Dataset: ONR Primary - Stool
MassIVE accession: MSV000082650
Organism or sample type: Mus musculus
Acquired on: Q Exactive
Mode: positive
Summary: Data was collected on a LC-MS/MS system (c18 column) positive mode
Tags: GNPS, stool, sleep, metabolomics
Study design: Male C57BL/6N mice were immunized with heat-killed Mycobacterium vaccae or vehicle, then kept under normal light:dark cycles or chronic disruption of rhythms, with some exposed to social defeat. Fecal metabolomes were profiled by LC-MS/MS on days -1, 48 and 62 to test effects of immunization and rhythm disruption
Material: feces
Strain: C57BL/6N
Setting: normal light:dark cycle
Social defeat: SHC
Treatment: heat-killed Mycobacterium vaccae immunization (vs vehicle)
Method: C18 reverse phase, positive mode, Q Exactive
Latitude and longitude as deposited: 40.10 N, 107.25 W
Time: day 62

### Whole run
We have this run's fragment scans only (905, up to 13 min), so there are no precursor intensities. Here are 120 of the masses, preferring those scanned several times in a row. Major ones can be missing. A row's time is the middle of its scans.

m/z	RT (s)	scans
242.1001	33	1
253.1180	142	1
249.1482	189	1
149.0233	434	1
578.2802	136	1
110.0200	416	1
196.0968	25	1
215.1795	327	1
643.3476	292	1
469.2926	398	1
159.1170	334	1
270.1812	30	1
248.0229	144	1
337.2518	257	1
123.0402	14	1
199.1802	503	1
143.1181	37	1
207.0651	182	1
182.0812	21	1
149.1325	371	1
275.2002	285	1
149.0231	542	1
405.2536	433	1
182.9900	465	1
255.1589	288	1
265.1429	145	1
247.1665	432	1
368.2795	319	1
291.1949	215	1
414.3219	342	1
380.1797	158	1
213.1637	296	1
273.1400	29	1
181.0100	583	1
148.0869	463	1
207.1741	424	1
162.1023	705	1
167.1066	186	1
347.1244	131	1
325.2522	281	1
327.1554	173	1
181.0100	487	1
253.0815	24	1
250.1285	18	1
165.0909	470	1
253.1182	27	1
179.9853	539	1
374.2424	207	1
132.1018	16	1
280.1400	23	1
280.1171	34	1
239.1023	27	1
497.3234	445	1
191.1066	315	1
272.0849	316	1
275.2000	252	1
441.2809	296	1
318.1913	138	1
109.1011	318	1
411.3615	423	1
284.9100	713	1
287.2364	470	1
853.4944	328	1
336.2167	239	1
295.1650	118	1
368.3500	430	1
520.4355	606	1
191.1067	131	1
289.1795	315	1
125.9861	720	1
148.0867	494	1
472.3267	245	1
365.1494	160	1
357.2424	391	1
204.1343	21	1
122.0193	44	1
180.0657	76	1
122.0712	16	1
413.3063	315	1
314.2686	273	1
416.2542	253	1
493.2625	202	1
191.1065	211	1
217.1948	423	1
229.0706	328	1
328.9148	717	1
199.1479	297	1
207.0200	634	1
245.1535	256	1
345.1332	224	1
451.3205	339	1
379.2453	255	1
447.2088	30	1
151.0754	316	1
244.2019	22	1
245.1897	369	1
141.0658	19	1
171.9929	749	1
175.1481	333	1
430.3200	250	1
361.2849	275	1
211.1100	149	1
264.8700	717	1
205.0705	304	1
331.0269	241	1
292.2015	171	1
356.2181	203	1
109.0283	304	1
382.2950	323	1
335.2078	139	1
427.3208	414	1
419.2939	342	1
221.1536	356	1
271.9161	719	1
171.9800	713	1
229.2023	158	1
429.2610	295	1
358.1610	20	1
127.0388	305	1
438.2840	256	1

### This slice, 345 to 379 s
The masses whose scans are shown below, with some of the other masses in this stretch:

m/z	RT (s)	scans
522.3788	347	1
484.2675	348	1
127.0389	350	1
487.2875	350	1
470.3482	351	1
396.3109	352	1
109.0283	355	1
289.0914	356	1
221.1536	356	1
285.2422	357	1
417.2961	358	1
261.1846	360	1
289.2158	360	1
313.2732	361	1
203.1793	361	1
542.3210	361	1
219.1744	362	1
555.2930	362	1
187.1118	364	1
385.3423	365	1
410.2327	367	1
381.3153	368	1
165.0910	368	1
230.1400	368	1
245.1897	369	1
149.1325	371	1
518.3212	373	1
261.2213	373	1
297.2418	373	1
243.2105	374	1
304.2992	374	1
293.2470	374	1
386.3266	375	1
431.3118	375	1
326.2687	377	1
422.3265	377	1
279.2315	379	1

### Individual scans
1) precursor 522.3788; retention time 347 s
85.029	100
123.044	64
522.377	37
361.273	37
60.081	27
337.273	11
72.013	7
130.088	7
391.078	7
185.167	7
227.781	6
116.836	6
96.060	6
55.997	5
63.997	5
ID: Likely formula C30H51NO6 ([M+H]+, ion C30H52NO6+). Estimated probability 0.94. Class: Fatty Acyls.
Fragment ions:
  522.377: C30H52NO6+ (precursor)
  361.273: C23H37O3+
  337.273: C21H37O3+
  123.044: C7H7O2+
  85.029: C4H5O2+
  60.081: C3H10N+
Possible structures for C30H51NO6 [M+H]+ (probability):
  C[N+](C)(C)CC(CC(=O)[O-])OC(=O)CCCCCCCCCCCCCCCCc1cc(O)cc(O)c1 (in silico): 0.18
  CC(CCCCCCCCCCCCCCc1cc(O)cc(O)c1)C(=O)OC(CC(=O)[O-])C[N+](C)(C)C (in silico): 0.03
  not listed: 0.79

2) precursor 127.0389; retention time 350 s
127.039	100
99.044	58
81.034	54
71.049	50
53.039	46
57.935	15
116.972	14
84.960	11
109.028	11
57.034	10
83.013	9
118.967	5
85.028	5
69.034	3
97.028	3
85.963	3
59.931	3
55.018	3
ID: Ion formula C6H7O3+; adduct and structure open. Estimated probability 1.00.
Fragment ions:
  127.039: C6H7O3+ (precursor)
  109.028: C6H5O2+
  99.044: C5H7O2+
  97.028: C5H5O2+
  85.028: C4H5O2+
  83.013: C4H3O2+
  81.034: C5H5O+
  71.049: C4H7O+
  69.034: C4H5O+
  57.034: C3H5O+
  55.018: C3H3O+
  53.039: C4H5+

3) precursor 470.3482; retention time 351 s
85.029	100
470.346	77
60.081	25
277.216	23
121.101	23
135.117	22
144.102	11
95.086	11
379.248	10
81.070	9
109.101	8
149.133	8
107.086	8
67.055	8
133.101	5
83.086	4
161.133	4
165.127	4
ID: CAR 19:2;O2, C26H47NO6, [M+H]+; acylcarnitine by its class-specific fragments.
Fragment ions:
  470.346: C26H48NO6+ (precursor)
  277.216: C18H29O2+
  161.133: C12H17+
  149.133: C11H17+
  144.102: C7H14NO2+
  135.117: C10H15+
  133.101: C10H13+
  121.101: C9H13+
  109.101: C8H13+
  107.086: C8H11+
  95.086: C7H11+
  85.029: C4H5O2+
  83.086: C6H11+
  81.070: C6H9+
  67.055: C5H7+
  60.081: C3H10N+

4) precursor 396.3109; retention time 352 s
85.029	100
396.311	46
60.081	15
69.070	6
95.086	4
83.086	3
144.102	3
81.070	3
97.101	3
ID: Ion formula C23H42NO4+; adduct and structure open. Estimated probability 1.00. Class: Fatty Acyls.
Fragment ions:
  396.311: C23H42NO4+ (precursor)
  85.029: C4H5O2+
  69.070: C5H9+
  60.081: C3H10N+

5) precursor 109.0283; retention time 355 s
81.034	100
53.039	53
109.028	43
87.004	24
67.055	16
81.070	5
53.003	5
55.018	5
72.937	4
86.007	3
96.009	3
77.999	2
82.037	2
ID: Ion formula C6H5O2+; adduct and structure open. Estimated probability 1.00.
Fragment ions:
  109.028: C6H5O2+ (precursor)
  81.034: C5H5O+
  55.018: C3H3O+
  53.039: C4H5+
  53.003: C3HO+
Possible structures (probability):
  1,4-benzoquinone, O=C1C=CC(=O)C=C1 as [M+H]+: 0.27
  5-Hydroxymethyl-2-furancarboxaldehyde, O=Cc1ccc(CO)o1 as [M+H-H2O]+: 0.10
  1,2-Benzoquinone, O=C1C=CC=CC1=O as [M+H]+: 0.06
  not listed: 0.57

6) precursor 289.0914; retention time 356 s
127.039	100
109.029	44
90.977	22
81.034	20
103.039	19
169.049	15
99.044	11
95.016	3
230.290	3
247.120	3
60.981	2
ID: Ion formula C12H17O8+; adduct and structure open. Estimated probability 1.00.
Fragment ions:
  169.049: C8H9O4+
  127.039: C6H7O3+
  109.029: C6H5O2+
  103.039: C4H7O3+
  99.044: C5H7O2+
  81.034: C5H5O+

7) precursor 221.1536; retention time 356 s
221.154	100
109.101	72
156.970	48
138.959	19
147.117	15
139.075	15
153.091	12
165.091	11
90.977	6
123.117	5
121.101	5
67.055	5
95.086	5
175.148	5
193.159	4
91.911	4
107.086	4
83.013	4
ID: Ion formula C14H21O2+; adduct and structure open. Estimated probability 1.00.
Fragment ions:
  221.154: C14H21O2+ (precursor)
  193.159: C13H21O+
  175.148: C13H19+
  165.091: C10H13O2+
  153.091: C9H13O2+
  147.117: C11H15+
  139.075: C8H11O2+
  123.117: C9H15+
  121.101: C9H13+
  109.101: C8H13+
  107.086: C8H11+
  95.086: C7H11+
  83.013: C4H3O2+
  67.055: C5H7+

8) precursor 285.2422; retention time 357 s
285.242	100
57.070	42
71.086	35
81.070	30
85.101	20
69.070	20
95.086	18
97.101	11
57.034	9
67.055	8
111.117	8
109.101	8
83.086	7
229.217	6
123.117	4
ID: [M+H-H2O]+ of MG 14:0, C17H34O4; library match, given at the level the spectrum supports. The spectrum gives chain length, not branching or attachment site. Class: monoacylglycerol.
Fragment ions:
  285.242: C17H33O3+ (precursor)
  123.117: C9H15+
  111.117: C8H15+
  109.101: C8H13+
  97.101: C7H13+
  95.086: C7H11+
  85.101: C6H13+
  83.086: C6H11+
  81.070: C6H9+
  71.086: C5H11+
  69.070: C5H9+
  67.055: C5H7+
  57.070: C4H9+
  57.034: C3H5O+

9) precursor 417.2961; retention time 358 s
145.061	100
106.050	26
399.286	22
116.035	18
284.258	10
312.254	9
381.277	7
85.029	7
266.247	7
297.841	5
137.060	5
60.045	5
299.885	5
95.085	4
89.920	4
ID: Likely formula C21H40N2O6 ([M+H]+, ion C21H41N2O6+). Estimated probability 0.94. Class: Carboxylic acids and derivatives.
Fragment ions:
  399.286: C21H39N2O5+
  312.254: C18H34NO3+
  284.258: C17H34NO2+
  145.061: C5H9N2O3+
  137.060: C8H9O2+
  116.035: C4H6NO3+
  106.050: C3H8NO3+
  95.085: C7H11+
  85.029: C4H5O2+
  60.045: C2H6NO+
Possible structures for C21H40N2O6 [M+H]+ (probability):
  CCCCCCCCCCCCCC(O)CC(=O)NCC(=O)NC(CO)C(=O)O (in silico): 0.15
  CC(C)CCCCCCCCCCC(O)CC(=O)NCC(=O)NC(CO)C(=O)O (in silico): 0.06
  not listed: 0.79

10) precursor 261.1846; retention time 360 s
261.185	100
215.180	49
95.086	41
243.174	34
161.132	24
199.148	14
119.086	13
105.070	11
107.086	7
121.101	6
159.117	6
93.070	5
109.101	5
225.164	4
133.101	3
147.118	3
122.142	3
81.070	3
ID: Ion formula C17H25O2+; adduct and structure open. Estimated probability 1.00.
Fragment ions:
  261.185: C17H25O2+ (precursor)
  243.174: C17H23O+
  225.164: C17H21+
  215.180: C16H23+
  199.148: C15H19+
  161.132: C12H17+
  159.117: C12H15+
  147.118: C11H15+
  133.101: C10H13+
  121.101: C9H13+
  119.086: C9H11+
  109.101: C8H13+
  107.086: C8H11+
  105.070: C8H9+
  95.086: C7H11+
  93.070: C7H9+
  81.070: C6H9+
Possible structures for C17H24O2 [M+H]+ (probability):
  C=C1CCCC2(C)CC3OC(=O)C4(CC4C)C3CC12: 0.15
  C=C1CCCC2(C)CC3OC(=O)C(=CCC)C3CC12: 0.03
  C=C1CCC2C(C)C(=O)OC2C2(C)C(=C)CCC12C: 0.03
  not listed: 0.79

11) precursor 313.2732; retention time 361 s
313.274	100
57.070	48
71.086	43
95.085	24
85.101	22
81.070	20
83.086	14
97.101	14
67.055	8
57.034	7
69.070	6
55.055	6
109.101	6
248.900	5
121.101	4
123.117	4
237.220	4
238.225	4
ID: Ion formula C19H37O3+; adduct and structure open. Estimated probability 1.00. Class: Glycerolipids.
Fragment ions:
  313.274: C19H37O3+ (precursor)
  123.117: C9H15+
  121.101: C9H13+
  109.101: C8H13+
  97.101: C7H13+
  95.085: C7H11+
  85.101: C6H13+
  83.086: C6H11+
  81.070: C6H9+
  71.086: C5H11+
  69.070: C5H9+
  67.055: C5H7+
  57.070: C4H9+
  57.034: C3H5O+
  55.055: C4H7+

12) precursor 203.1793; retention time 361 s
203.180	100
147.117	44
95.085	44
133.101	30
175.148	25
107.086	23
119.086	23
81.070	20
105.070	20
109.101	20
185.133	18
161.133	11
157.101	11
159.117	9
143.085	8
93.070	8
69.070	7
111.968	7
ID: Ion formula C15H23+; adduct and structure open. Estimated probability 1.00.
Fragment ions:
  203.180: C15H23+ (precursor)
  175.148: C13H19+
  161.133: C12H17+
  159.117: C12H15+
  147.117: C11H15+
  133.101: C10H13+
  119.086: C9H11+
  109.101: C8H13+
  107.086: C8H11+
  105.070: C8H9+
  95.085: C7H11+
  93.070: C7H9+
  81.070: C6H9+
  69.070: C5H9+

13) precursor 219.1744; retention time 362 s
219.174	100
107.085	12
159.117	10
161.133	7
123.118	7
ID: Ion formula C15H23O+; adduct and structure open. Estimated probability 0.99.
Fragment ions:
  219.174: C15H23O+ (precursor)
  161.133: C12H17+
  159.117: C12H15+
  123.118: C9H15+
  107.085: C8H11+
Possible structures for C15H22O [M+H]+ (probability):
  6-(2,6,6-trimethylcyclohexen-1-yl)hexa-3,5-dien-2-one, CC(=O)C=CC=CC1=C(C)CCCC1(C)C: 0.07
  C#CCC(C)C1=CCC2C(O)CCCC12C: 0.04
  not listed: 0.89

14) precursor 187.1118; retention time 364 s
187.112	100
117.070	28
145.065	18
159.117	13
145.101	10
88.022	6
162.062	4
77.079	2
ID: Ion formula C13H15O+; adduct and structure open. Estimated probability 1.00.
Fragment ions:
  187.112: C13H15O+ (precursor)
  159.117: C12H15+
  145.101: C11H13+
  145.065: C10H9O+
  117.070: C9H9+

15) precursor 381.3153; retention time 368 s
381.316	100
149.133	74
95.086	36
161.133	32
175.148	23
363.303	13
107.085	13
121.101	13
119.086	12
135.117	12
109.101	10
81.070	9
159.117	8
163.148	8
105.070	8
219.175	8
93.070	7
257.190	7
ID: Ion formula C27H41O+; adduct and structure open. Estimated probability 0.99.
Fragment ions:
  381.316: C27H41O+ (precursor)
  363.303: C27H39+
  257.190: C18H25O+
  219.175: C15H23O+
  175.148: C13H19+
  163.148: C12H19+
  161.133: C12H17+
  159.117: C12H15+
  149.133: C11H17+
  135.117: C10H15+
  121.101: C9H13+
  119.086: C9H11+
  109.101: C8H13+
  107.085: C8H11+
  105.070: C8H9+
  95.086: C7H11+
  93.070: C7H9+
  81.070: C6H9+

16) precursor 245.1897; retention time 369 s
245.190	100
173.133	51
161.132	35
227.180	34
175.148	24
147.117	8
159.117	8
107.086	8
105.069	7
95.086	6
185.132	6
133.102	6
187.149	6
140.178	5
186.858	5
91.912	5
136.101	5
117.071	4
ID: Ion formula C17H25O+; adduct and structure open. Estimated probability 0.99.
Fragment ions:
  245.190: C17H25O+ (precursor)
  227.180: C17H23+
  187.149: C14H19+
  185.132: C14H17+
  175.148: C13H19+
  173.133: C13H17+
  161.132: C12H17+
  159.117: C12H15+
  147.117: C11H15+
  133.102: C10H13+
  117.071: C9H9+
  107.086: C8H11+
  105.069: C8H9+
  95.086: C7H11+

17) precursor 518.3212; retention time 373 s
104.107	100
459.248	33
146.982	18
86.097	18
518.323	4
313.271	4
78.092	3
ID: [M+Na]+ of LPC 16:0, C24H50NO7P; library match, given at the level the spectrum supports.
Fragment ions:
  518.323: C24H50NNaO7P+ (precursor)
  459.248: C21H41NaO7P+
  146.982: C2H5NaO4P+
  104.107: C5H14NO+
  86.097: C5H12N+

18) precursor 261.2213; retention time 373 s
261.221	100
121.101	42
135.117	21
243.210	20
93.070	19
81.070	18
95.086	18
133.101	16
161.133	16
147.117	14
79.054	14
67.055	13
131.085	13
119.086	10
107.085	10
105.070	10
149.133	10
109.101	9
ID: Ion formula C18H29O+; adduct and structure open. Estimated probability 1.00.
Fragment ions:
  261.221: C18H29O+ (precursor)
  243.210: C18H27+
  161.133: C12H17+
  149.133: C11H17+
  147.117: C11H15+
  135.117: C10H15+
  133.101: C10H13+
  131.085: C10H11+
  121.101: C9H13+
  119.086: C9H11+
  109.101: C8H13+
  107.085: C8H11+
  105.070: C8H9+
  95.086: C7H11+
  93.070: C7H9+
  81.070: C6H9+
  79.054: C6H7+
  67.055: C5H7+

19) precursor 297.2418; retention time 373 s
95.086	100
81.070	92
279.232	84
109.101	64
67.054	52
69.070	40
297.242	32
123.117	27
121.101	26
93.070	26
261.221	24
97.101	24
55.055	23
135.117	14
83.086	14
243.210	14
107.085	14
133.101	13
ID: Ion formula C18H33O3+; adduct and structure open. Estimated probability 1.00.
Fragment ions:
  297.242: C18H33O3+ (precursor)
  279.232: C18H31O2+
  261.221: C18H29O+
  243.210: C18H27+
  135.117: C10H15+
  133.101: C10H13+
  123.117: C9H15+
  121.101: C9H13+
  109.101: C8H13+
  107.085: C8H11+
  97.101: C7H13+
  95.086: C7H11+
  93.070: C7H9+
  83.086: C6H11+
  81.070: C6H9+
  69.070: C5H9+
  67.054: C5H7+
  55.055: C4H7+

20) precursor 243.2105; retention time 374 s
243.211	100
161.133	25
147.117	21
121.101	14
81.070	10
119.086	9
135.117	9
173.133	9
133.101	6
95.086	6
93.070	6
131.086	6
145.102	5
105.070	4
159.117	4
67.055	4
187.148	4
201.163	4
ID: Ion formula C18H27+; adduct and structure open. Estimated probability 1.00.
Fragment ions:
  243.211: C18H27+ (precursor)
  201.163: C15H21+
  187.148: C14H19+
  173.133: C13H17+
  161.133: C12H17+
  159.117: C12H15+
  147.117: C11H15+
  145.102: C11H13+
  135.117: C10H15+
  133.101: C10H13+
  131.086: C10H11+
  121.101: C9H13+
  119.086: C9H11+
  105.070: C8H9+
  95.086: C7H11+
  93.070: C7H9+
  81.070: C6H9+
  67.055: C5H7+
Possible structures for C18H28O [M+H-H2O]+ (probability):
  CCC=CCC=CCC=CC=CC(O)CC=CCC (in silico): 0.04
  CCC=CCC=CC=CC(O)CC=CCC=CCC (in silico): 0.03
  CCC=CCC=CCC=CCC=CC=CC(O)CC (in silico): 0.03
  not listed: 0.90

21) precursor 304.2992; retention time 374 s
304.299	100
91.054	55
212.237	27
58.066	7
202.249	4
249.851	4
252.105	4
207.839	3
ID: Benzododecinium, CCCCCCCCCCCC[N+](C)(C)Cc1ccccc1 or a close isomer (C21H38N, [M]+). Estimated probability 0.95. Class: Benzene and substituted derivatives.
Fragment ions:
  304.299: C21H38N+ (precursor)
  212.237: C14H30N+
  91.054: C7H7+
  58.066: C3H8N+

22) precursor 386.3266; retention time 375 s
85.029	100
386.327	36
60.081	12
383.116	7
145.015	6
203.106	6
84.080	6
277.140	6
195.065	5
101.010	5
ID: Ion formula C22H44NO4+; adduct and structure open. Estimated probability 1.00. Class: Fatty Acyls.
Fragment ions:
  386.327: C22H44NO4+ (precursor)
  85.029: C4H5O2+
  84.080: C5H10N+
  60.081: C3H10N+

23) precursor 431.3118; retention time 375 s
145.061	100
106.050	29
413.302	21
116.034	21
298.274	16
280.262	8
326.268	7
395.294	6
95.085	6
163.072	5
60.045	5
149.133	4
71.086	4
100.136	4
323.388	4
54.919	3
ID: Likely formula C22H42N2O6 ([M+H]+, ion C22H43N2O6+). Estimated probability 0.97.
Fragment ions:
  413.302: C22H41N2O5+
  326.268: C19H36NO3+
  298.274: C18H36NO2+
  163.072: C5H11N2O4+
  145.061: C5H9N2O3+
  116.034: C4H6NO3+
  106.050: C3H8NO3+
  95.085: C7H11+
  60.045: C2H6NO+

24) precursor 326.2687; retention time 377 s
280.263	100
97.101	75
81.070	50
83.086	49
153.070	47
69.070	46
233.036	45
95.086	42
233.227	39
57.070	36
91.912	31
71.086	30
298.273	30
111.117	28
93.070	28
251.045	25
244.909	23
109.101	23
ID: Ion formula C19H36NO3+; adduct and structure open. Estimated probability 1.00.
Fragment ions:
  298.273: C18H36NO2+
  280.263: C18H34NO+
  233.227: C17H29+
  111.117: C8H15+
  109.101: C8H13+
  97.101: C7H13+
  95.086: C7H11+
  93.070: C7H9+
  83.086: C6H11+
  81.070: C6H9+
  71.086: C5H11+
  69.070: C5H9+
  57.070: C4H9+

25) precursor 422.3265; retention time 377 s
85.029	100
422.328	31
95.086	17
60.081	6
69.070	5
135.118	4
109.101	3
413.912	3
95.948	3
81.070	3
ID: Ion formula C25H44NO4+; adduct and structure open. Estimated probability 1.00. Class: Fatty Acyls.
Fragment ions:
  422.328: C25H44NO4+ (precursor)
  95.086: C7H11+
  85.029: C4H5O2+
  69.070: C5H9+
  60.081: C3H10N+

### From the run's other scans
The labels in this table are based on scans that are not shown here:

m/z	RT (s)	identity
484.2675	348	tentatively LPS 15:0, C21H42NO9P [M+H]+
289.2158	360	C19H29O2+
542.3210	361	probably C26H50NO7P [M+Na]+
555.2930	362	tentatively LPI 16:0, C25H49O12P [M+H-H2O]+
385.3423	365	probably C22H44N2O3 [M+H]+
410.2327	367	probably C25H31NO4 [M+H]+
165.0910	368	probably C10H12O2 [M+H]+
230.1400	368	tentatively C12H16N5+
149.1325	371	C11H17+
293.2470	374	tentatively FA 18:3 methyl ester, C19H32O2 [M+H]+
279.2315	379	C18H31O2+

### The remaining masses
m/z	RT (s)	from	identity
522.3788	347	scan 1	probably C30H51NO6 [M+H]+
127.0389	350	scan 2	C6H7O3+
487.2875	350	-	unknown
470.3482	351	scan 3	CAR 19:2;O2, C26H47NO6 [M+H]+
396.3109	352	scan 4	C23H42NO4+
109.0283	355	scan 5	C6H5O2+
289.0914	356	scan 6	C12H17O8+
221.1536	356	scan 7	C14H21O2+
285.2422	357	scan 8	putatively MG 14:0, C17H34O4 [M+H-H2O]+
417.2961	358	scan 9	probably C21H40N2O6 [M+H]+
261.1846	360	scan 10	C17H25O2+
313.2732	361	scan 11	C19H37O3+
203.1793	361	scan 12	C15H23+
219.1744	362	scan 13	C15H23O+
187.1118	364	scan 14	C13H15O+
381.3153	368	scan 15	C27H41O+
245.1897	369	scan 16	C17H25O+
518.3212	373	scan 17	putatively LPC 16:0, C24H50NO7P [M+Na]+
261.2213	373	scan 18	C18H29O+
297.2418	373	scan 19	C18H33O3+
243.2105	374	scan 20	C18H27+
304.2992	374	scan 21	Benzododecinium or an isomer, C21H38N [M]+, usually a lab contaminant
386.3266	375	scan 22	C22H44NO4+
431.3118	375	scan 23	probably C22H42N2O6 [M+H]+
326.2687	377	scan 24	C19H36NO3+
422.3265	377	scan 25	C25H44NO4+